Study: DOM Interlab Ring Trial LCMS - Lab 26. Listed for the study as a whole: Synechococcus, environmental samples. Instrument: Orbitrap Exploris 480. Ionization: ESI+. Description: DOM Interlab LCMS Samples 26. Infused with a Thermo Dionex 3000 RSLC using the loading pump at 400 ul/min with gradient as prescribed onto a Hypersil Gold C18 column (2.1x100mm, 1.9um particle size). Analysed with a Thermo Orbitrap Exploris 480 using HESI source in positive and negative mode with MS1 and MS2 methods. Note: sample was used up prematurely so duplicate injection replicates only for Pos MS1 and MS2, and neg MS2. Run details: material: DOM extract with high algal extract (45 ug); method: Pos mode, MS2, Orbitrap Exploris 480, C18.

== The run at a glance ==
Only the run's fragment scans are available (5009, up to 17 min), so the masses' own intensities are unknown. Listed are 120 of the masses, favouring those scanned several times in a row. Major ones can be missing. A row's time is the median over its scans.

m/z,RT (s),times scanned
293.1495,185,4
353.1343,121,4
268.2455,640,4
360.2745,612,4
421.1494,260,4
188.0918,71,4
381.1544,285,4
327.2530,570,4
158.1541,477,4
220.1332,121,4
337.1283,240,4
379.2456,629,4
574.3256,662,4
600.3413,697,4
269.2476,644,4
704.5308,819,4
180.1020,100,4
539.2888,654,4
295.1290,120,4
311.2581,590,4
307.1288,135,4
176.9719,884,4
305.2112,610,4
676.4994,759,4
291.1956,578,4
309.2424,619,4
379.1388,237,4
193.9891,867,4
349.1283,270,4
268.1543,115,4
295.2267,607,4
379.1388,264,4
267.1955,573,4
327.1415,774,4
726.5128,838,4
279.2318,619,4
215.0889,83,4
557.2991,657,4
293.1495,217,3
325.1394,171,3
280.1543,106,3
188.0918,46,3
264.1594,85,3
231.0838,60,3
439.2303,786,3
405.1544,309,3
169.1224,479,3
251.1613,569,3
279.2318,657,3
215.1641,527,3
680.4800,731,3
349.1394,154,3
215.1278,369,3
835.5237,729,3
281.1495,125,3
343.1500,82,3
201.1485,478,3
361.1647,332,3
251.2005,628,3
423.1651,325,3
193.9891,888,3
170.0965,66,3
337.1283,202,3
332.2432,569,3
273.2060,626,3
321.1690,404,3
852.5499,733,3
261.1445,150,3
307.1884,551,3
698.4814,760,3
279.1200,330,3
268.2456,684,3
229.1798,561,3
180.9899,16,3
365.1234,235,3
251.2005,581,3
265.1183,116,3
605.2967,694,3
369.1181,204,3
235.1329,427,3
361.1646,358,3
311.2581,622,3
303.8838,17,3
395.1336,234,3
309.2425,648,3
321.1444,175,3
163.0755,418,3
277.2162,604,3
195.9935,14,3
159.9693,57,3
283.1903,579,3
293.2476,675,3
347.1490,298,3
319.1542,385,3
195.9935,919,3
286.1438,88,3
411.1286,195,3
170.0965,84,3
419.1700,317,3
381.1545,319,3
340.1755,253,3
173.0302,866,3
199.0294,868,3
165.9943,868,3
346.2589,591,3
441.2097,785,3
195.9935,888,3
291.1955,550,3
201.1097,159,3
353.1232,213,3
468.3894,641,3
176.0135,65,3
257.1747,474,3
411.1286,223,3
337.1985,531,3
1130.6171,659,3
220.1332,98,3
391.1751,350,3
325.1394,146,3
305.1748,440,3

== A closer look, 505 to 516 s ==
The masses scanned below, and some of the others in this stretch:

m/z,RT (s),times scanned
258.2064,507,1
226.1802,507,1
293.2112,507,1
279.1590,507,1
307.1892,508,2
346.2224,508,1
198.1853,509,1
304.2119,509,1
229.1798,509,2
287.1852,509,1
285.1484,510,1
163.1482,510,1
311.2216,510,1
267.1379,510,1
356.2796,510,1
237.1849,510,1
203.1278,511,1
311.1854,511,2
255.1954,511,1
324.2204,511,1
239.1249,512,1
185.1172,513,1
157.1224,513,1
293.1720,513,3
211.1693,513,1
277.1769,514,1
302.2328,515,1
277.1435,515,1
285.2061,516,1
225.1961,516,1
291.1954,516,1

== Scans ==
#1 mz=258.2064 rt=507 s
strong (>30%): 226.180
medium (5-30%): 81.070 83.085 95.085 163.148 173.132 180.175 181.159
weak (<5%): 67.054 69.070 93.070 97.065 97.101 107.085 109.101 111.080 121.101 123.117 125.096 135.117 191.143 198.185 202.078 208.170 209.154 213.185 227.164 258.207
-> Composition C14H28NO3+; not identified further.
Peaks: 258.207 = C14H28NO3+ precursor | 226.180 = C13H24NO2+ | 198.185 = C12H24NO+ | 181.159 = C12H21O+ | 180.175 = C12H22N+ | 173.132 = C13H17+ | 163.148 = C12H19+ | 95.085 = C7H11+ | 83.085 = C6H11+ | 81.070 = C6H9+

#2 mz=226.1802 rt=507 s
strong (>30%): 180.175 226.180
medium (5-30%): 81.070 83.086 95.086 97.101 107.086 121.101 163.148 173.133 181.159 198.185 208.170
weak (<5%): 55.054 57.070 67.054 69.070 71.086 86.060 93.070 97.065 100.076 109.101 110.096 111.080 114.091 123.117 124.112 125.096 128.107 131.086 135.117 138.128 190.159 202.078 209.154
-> Composition C13H24NO2+; not identified further.
Peaks: 226.180 = C13H24NO2+ precursor | 209.154 = C13H21O2+ | 208.170 = C13H22NO+ | 198.185 = C12H24NO+ | 190.159 = C13H20N+ | 181.159 = C12H21O+ | 180.175 = C12H22N+ | 173.133 = C13H17+ | 163.148 = C12H19+ | 138.128 = C9H16N+ | 135.117 = C10H15+ | 131.086 = C10H11+ | 128.107 = C7H14NO+ | 125.096 = C8H13O+ | 124.112 = C8H14N+ | 123.117 = C9H15+ | 114.091 = C6H12NO+ | 111.080 = C7H11O+ | 110.096 = C7H12N+ | 109.101 = C8H13+ | 107.086 = C8H11+ | 100.076 = C5H10NO+ | 97.101 = C7H13+ | 97.065 = C6H9O+ | 95.086 = C7H11+ | 93.070 = C7H9+ | 86.060 = C4H8NO+ | 83.086 = C6H11+ | 81.070 = C6H9+ | 71.086 = C5H11+ | 69.070 = C5H9+ | 67.054 = C5H7+ | 57.070 = C4H9+ | 55.054 = C4H7+

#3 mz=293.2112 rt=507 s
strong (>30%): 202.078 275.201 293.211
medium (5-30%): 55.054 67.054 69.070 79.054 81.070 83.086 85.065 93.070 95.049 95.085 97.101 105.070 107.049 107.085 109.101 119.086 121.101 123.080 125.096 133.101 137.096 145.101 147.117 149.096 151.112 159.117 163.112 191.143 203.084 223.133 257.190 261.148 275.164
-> Composition C18H29O3+; not identified further. Class: Fatty Acyls.
Peaks: 293.211 = C18H29O3+ precursor | 275.201 = C18H27O2+ | 257.190 = C18H25O+ | 223.133 = C13H19O3+ | 191.143 = C13H19O+ | 163.112 = C11H15O+ | 159.117 = C12H15+ | 151.112 = C10H15O+ | 149.096 = C10H13O+ | 147.117 = C11H15+ | 145.101 = C11H13+ | 137.096 = C9H13O+ | 133.101 = C10H13+ | 125.096 = C8H13O+ | 119.086 = C9H11+ | 109.101 = C8H13+ | 107.085 = C8H11+ | 107.049 = C7H7O+ | 105.070 = C8H9+ | 97.101 = C7H13+ | 95.085 = C7H11+ | 95.049 = C6H7O+ | 93.070 = C7H9+ | 85.065 = C5H9O+ | 83.086 = C6H11+ | 81.070 = C6H9+ | 79.054 = C6H7+ | 69.070 = C5H9+ | 67.054 = C5H7+ | 55.054 = C4H7+

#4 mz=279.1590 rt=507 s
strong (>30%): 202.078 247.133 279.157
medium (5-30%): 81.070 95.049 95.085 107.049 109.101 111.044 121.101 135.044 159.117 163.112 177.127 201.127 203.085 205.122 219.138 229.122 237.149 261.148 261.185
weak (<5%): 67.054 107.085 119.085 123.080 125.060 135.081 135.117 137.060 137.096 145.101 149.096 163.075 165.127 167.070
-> Neutral losses: CH4O to 247.133, C2H4O2 to 219.138. By mass alone: 163.112 C11H15O+, 159.117 C12H15+, 111.044 C6H7O2+, 109.101 C8H13+, 107.049 C7H7O+, 95.085 C7H11+, 95.049 C6H7O+, 81.070 C6H9+.

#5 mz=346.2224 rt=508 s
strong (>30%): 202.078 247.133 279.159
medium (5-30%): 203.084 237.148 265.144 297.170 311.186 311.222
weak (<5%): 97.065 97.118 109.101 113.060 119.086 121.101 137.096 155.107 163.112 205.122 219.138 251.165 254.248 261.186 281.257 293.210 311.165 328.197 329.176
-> Best ion formula, uncertain: C17H32NO6+. This spectrum alone may not be enough to confirm it.
Peaks: 311.186 = C17H27O5+ | 297.170 = C16H25O5+ | 279.159 = C16H23O4+ | 265.144 = C15H21O4+ | 247.133 = C15H19O3+ | 237.148 = C14H21O3+ | 219.138 = C14H19O2+ | 97.065 = C6H9O+

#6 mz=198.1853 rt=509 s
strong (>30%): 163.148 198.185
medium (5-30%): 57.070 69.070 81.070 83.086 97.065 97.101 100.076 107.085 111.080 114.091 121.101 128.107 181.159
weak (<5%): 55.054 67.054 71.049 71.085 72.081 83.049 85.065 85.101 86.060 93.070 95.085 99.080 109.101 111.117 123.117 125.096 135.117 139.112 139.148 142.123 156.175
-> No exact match. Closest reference: 12-Hydroxy lauric acid, O=C(O)CCCCCCCCCCCO ([M+H-H2O]+ 199.1693), shifted by -0.9840 (+HN -O). 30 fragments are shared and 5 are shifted. Ion formula C12H24NO+. Suggests O replaced by NH (such as acid to amide).
Peaks: 198.185 = C12H24NO+ precursor | 181.159 = C12H21O+ | 163.148 = C12H19+ | 142.123 = C8H16NO+ | 139.148 = C10H19+ | 139.112 = C9H15O+ | 135.117 = C10H15+ | 128.107 = C7H14NO+ | 125.096 = C8H13O+ | 123.117 = C9H15+ | 114.091 = C6H12NO+ | 111.117 = C8H15+ | 111.080 = C7H11O+ | 109.101 = C8H13+ | 107.085 = C8H11+ | 100.076 = C5H10NO+ | 99.080 = C6H11O+ | 97.101 = C7H13+ | 97.065 = C6H9O+ | 95.085 = C7H11+ | 93.070 = C7H9+ | 85.101 = C6H13+ | 85.065 = C5H9O+ | 83.086 = C6H11+ | 83.049 = C5H7O+ | 81.070 = C6H9+ | 72.081 = C4H10N+ | 71.085 = C5H11+ | 71.049 = C4H7O+ | 69.070 = C5H9+ | 67.054 = C5H7+ | 57.070 = C4H9+ | 55.054 = C4H7+

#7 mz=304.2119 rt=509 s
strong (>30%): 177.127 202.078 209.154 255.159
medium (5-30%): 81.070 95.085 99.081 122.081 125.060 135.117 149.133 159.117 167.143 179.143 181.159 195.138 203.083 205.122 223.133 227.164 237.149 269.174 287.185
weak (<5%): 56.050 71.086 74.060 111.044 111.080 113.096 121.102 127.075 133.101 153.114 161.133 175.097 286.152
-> Likely formula C15H26O5 ([M+NH4]+, ion C15H30NO5+).
Peaks: 287.185 = C15H27O5+ | 269.174 = C15H25O4+ | 255.159 = C14H23O4+ | 237.149 = C14H21O3+ | 227.164 = C13H23O3+ | 223.133 = C13H19O3+ | 209.154 = C13H21O2+ | 205.122 = C13H17O2+ | 195.138 = C12H19O2+ | 181.159 = C12H21O+ | 179.143 = C12H19O+ | 177.127 = C12H17O+ | 167.143 = C11H19O+ | 159.117 = C12H15+ | 149.133 = C11H17+ | 135.117 = C10H15+ | 125.060 = C7H9O2+ | 111.080 = C7H11O+ | 111.044 = C6H7O2+ | 99.081 = C6H11O+ | 95.085 = C7H11+ | 81.070 = C6H9+ | 71.086 = C5H11+

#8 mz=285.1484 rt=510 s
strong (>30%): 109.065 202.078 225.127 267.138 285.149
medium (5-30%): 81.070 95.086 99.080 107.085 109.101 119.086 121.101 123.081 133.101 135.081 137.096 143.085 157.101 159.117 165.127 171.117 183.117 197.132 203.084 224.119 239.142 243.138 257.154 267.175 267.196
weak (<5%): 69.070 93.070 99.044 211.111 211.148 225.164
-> Composition C18H21O3+; not identified further.
Peaks: 285.149 = C18H21O3+ precursor | 267.138 = C18H19O2+ | 257.154 = C17H21O2+ | 243.138 = C16H19O2+ | 239.142 = C17H19O+ | 225.127 = C16H17O+ | 211.148 = C16H19+ | 211.111 = C15H15O+ | 197.132 = C15H17+ | 183.117 = C14H15+ | 171.117 = C13H15+ | 165.127 = C11H17O+ | 159.117 = C12H15+ | 157.101 = C12H13+ | 143.085 = C11H11+ | 137.096 = C9H13O+ | 135.081 = C9H11O+ | 133.101 = C10H13+ | 119.086 = C9H11+ | 109.101 = C8H13+ | 109.065 = C7H9O+ | 107.085 = C8H11+ | 99.080 = C6H11O+ | 99.044 = C5H7O2+ | 95.086 = C7H11+ | 93.070 = C7H9+ | 81.070 = C6H9+ | 69.070 = C5H9+

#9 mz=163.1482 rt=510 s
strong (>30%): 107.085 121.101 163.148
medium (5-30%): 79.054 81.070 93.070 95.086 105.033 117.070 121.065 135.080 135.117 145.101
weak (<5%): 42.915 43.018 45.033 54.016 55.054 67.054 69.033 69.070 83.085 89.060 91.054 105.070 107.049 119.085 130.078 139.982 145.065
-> Composition C12H19+; not identified further.
Peaks: 163.148 = C12H19+ precursor | 135.117 = C10H15+ | 119.085 = C9H11+ | 107.085 = C8H11+ | 105.070 = C8H9+ | 95.086 = C7H11+ | 93.070 = C7H9+ | 91.054 = C7H7+ | 83.085 = C6H11+ | 81.070 = C6H9+ | 79.054 = C6H7+ | 69.070 = C5H9+ | 67.054 = C5H7+ | 55.054 = C4H7+

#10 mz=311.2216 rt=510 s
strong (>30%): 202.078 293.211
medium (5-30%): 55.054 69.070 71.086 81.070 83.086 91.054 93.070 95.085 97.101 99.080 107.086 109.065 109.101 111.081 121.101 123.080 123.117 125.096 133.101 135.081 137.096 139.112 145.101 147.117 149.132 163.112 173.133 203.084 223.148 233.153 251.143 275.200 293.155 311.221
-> Composition C18H31O4+; not identified further.
Peaks: 311.221 = C18H31O4+ precursor | 293.211 = C18H29O3+ | 275.200 = C18H27O2+ | 233.153 = C15H21O2+ | 223.148 = C17H19+ | 163.112 = C11H15O+ | 149.132 = C11H17+ | 147.117 = C11H15+ | 145.101 = C11H13+ | 139.112 = C9H15O+ | 137.096 = C9H13O+ | 135.081 = C9H11O+ | 133.101 = C10H13+ | 125.096 = C8H13O+ | 123.117 = C9H15+ | 111.081 = C7H11O+ | 109.101 = C8H13+ | 109.065 = C7H9O+ | 107.086 = C8H11+ | 99.080 = C6H11O+ | 97.101 = C7H13+ | 95.085 = C7H11+ | 93.070 = C7H9+ | 91.054 = C7H7+ | 83.086 = C6H11+ | 81.070 = C6H9+ | 71.086 = C5H11+ | 69.070 = C5H9+ | 55.054 = C4H7+

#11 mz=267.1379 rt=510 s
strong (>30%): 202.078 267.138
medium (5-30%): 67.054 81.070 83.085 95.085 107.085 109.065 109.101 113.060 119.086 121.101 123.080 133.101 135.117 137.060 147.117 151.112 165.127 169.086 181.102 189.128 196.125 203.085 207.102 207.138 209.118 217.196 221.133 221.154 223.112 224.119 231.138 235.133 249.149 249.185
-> Best ion formula, uncertain: C18H19O2+.
Peaks: 267.138 = C18H19O2+ precursor | 223.112 = C16H15O+ | 221.133 = C17H17+ | 196.125 = C15H16+• | 181.102 = C14H13+ | 151.112 = C10H15O+ | 147.117 = C11H15+ | 137.060 = C8H9O2+ | 135.117 = C10H15+ | 133.101 = C10H13+ | 119.086 = C9H11+ | 113.060 = C6H9O2+ | 109.101 = C8H13+ | 109.065 = C7H9O+ | 107.085 = C8H11+ | 95.085 = C7H11+ | 83.085 = C6H11+ | 81.070 = C6H9+ | 67.054 = C5H7+

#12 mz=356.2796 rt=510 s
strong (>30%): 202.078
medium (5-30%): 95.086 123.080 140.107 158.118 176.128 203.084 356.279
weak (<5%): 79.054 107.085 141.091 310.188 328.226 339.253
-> Best ion formula, uncertain: C20H38NO4+. This spectrum alone may not be enough to confirm it. Much of the strong signal is not assigned to this ion.

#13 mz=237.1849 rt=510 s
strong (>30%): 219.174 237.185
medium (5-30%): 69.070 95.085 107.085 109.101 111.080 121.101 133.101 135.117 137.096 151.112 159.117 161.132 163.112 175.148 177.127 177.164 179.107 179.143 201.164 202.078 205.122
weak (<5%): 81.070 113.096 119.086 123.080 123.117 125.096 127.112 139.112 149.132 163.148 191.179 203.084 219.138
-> Composition C15H25O2+; not identified further.
Peaks: 237.185 = C15H25O2+ precursor | 219.174 = C15H23O+ | 201.164 = C15H21+ | 191.179 = C14H23+ | 179.143 = C12H19O+ | 179.107 = C11H15O2+ | 177.164 = C13H21+ | 177.127 = C12H17O+ | 175.148 = C13H19+ | 163.148 = C12H19+ | 163.112 = C11H15O+ | 161.132 = C12H17+ | 159.117 = C12H15+ | 151.112 = C10H15O+ | 149.132 = C11H17+ | 139.112 = C9H15O+ | 137.096 = C9H13O+ | 135.117 = C10H15+ | 133.101 = C10H13+ | 127.112 = C8H15O+ | 125.096 = C8H13O+ | 123.117 = C9H15+ | 119.086 = C9H11+ | 113.096 = C7H13O+ | 111.080 = C7H11O+ | 109.101 = C8H13+ | 107.085 = C8H11+ | 95.085 = C7H11+ | 81.070 = C6H9+ | 69.070 = C5H9+

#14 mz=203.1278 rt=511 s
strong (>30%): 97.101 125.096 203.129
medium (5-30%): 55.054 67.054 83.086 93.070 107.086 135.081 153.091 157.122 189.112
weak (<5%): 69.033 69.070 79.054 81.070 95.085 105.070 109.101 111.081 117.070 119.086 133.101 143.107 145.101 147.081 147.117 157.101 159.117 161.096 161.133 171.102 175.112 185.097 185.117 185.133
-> Composition C10H19O4+; not identified further. May be an in-source fragment.
Peaks: 203.129 = C10H19O4+ precursor | 189.112 = C9H17O4+ | 171.102 = C9H15O3+ | 157.122 = C9H17O2+ | 153.091 = C9H13O2+ | 135.081 = C9H11O+ | 125.096 = C8H13O+ | 107.086 = C8H11+ | 97.101 = C7H13+ | 93.070 = C7H9+ | 83.086 = C6H11+ | 67.054 = C5H7+ | 55.054 = C4H7+

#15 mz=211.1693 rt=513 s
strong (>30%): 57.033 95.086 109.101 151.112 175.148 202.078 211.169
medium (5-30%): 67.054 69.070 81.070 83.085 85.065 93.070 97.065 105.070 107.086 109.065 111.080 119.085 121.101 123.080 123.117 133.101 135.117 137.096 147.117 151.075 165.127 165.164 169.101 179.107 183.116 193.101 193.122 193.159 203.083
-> Composition C13H23O2+; not identified further.
Peaks: 211.169 = C13H23O2+ precursor | 193.159 = C13H21O+ | 175.148 = C13H19+ | 165.164 = C12H21+ | 165.127 = C11H17O+ | 151.112 = C10H15O+ | 147.117 = C11H15+ | 137.096 = C9H13O+ | 135.117 = C10H15+ | 133.101 = C10H13+ | 123.117 = C9H15+ | 111.080 = C7H11O+ | 109.101 = C8H13+ | 109.065 = C7H9O+ | 107.086 = C8H11+ | 105.070 = C8H9+ | 97.065 = C6H9O+ | 95.086 = C7H11+ | 93.070 = C7H9+ | 85.065 = C5H9O+ | 83.085 = C6H11+ | 81.070 = C6H9+ | 69.070 = C5H9+ | 67.054 = C5H7+ | 57.033 = C3H5O+

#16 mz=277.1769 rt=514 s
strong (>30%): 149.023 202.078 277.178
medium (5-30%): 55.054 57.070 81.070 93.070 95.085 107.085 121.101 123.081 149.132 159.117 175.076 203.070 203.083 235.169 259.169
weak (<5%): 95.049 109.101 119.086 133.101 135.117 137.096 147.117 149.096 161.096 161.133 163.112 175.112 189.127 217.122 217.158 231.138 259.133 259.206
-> Composition C15H26NaO3+; not identified further. This ion alone may not settle the call.

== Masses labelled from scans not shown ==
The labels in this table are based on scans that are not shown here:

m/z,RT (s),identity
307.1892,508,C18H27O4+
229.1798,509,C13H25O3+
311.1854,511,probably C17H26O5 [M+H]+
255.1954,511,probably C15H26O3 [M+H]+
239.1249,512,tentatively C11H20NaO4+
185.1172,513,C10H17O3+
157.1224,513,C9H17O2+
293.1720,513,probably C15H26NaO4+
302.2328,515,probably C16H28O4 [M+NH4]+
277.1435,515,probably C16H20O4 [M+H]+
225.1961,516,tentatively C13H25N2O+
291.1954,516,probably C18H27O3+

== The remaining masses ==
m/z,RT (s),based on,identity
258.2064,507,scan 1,C14H28NO3+
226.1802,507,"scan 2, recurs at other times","C13H24NO2+ (perhaps background, or a peak's tail)"
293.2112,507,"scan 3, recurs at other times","C18H29O3+ (perhaps background, or a peak's tail)"
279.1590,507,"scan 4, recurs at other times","unknown (perhaps background, or a peak's tail)"
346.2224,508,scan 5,tentatively C17H32NO6+
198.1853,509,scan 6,C12H24NO+
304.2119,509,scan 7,probably C15H26O5 [M+NH4]+
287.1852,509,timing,probably [M+H]+ of the molecule that gives 304.2119 (C15H26O5)
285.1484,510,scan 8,C18H21O3+
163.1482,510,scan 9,C12H19+
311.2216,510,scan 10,C18H31O4+
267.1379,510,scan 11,tentatively C18H19O2+
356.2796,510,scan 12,tentatively C20H38NO4+ (the spectrum may be mixed)
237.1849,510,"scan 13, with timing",probably [M+H-H2O]+ of the molecule that gives 255.1954 (C15H26O3)
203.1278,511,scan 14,C10H19O4+
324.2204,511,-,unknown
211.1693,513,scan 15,C13H23O2+
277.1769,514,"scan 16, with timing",probably [M+Na]+ of the molecule that gives 255.1954 (C15H26O3)
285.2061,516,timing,probably [M+H]+ of the molecule that gives 302.2328 (C16H28O4)

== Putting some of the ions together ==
- At 509 s, 2 masses probably come from one molecule, C15H26O5: 304.2119 [M+NH4]+ and 287.1852 [M+H]+.
- At 511 s, 3 masses probably come from one molecule, C15H26O3: 255.1954 [M+H]+, 277.1769 [M+Na]+ and 237.1849 [M+H-H2O]+.
- At 515 s, 2 masses probably come from one molecule, C16H28O4: 302.2328 [M+NH4]+ and 285.2061 [M+H]+.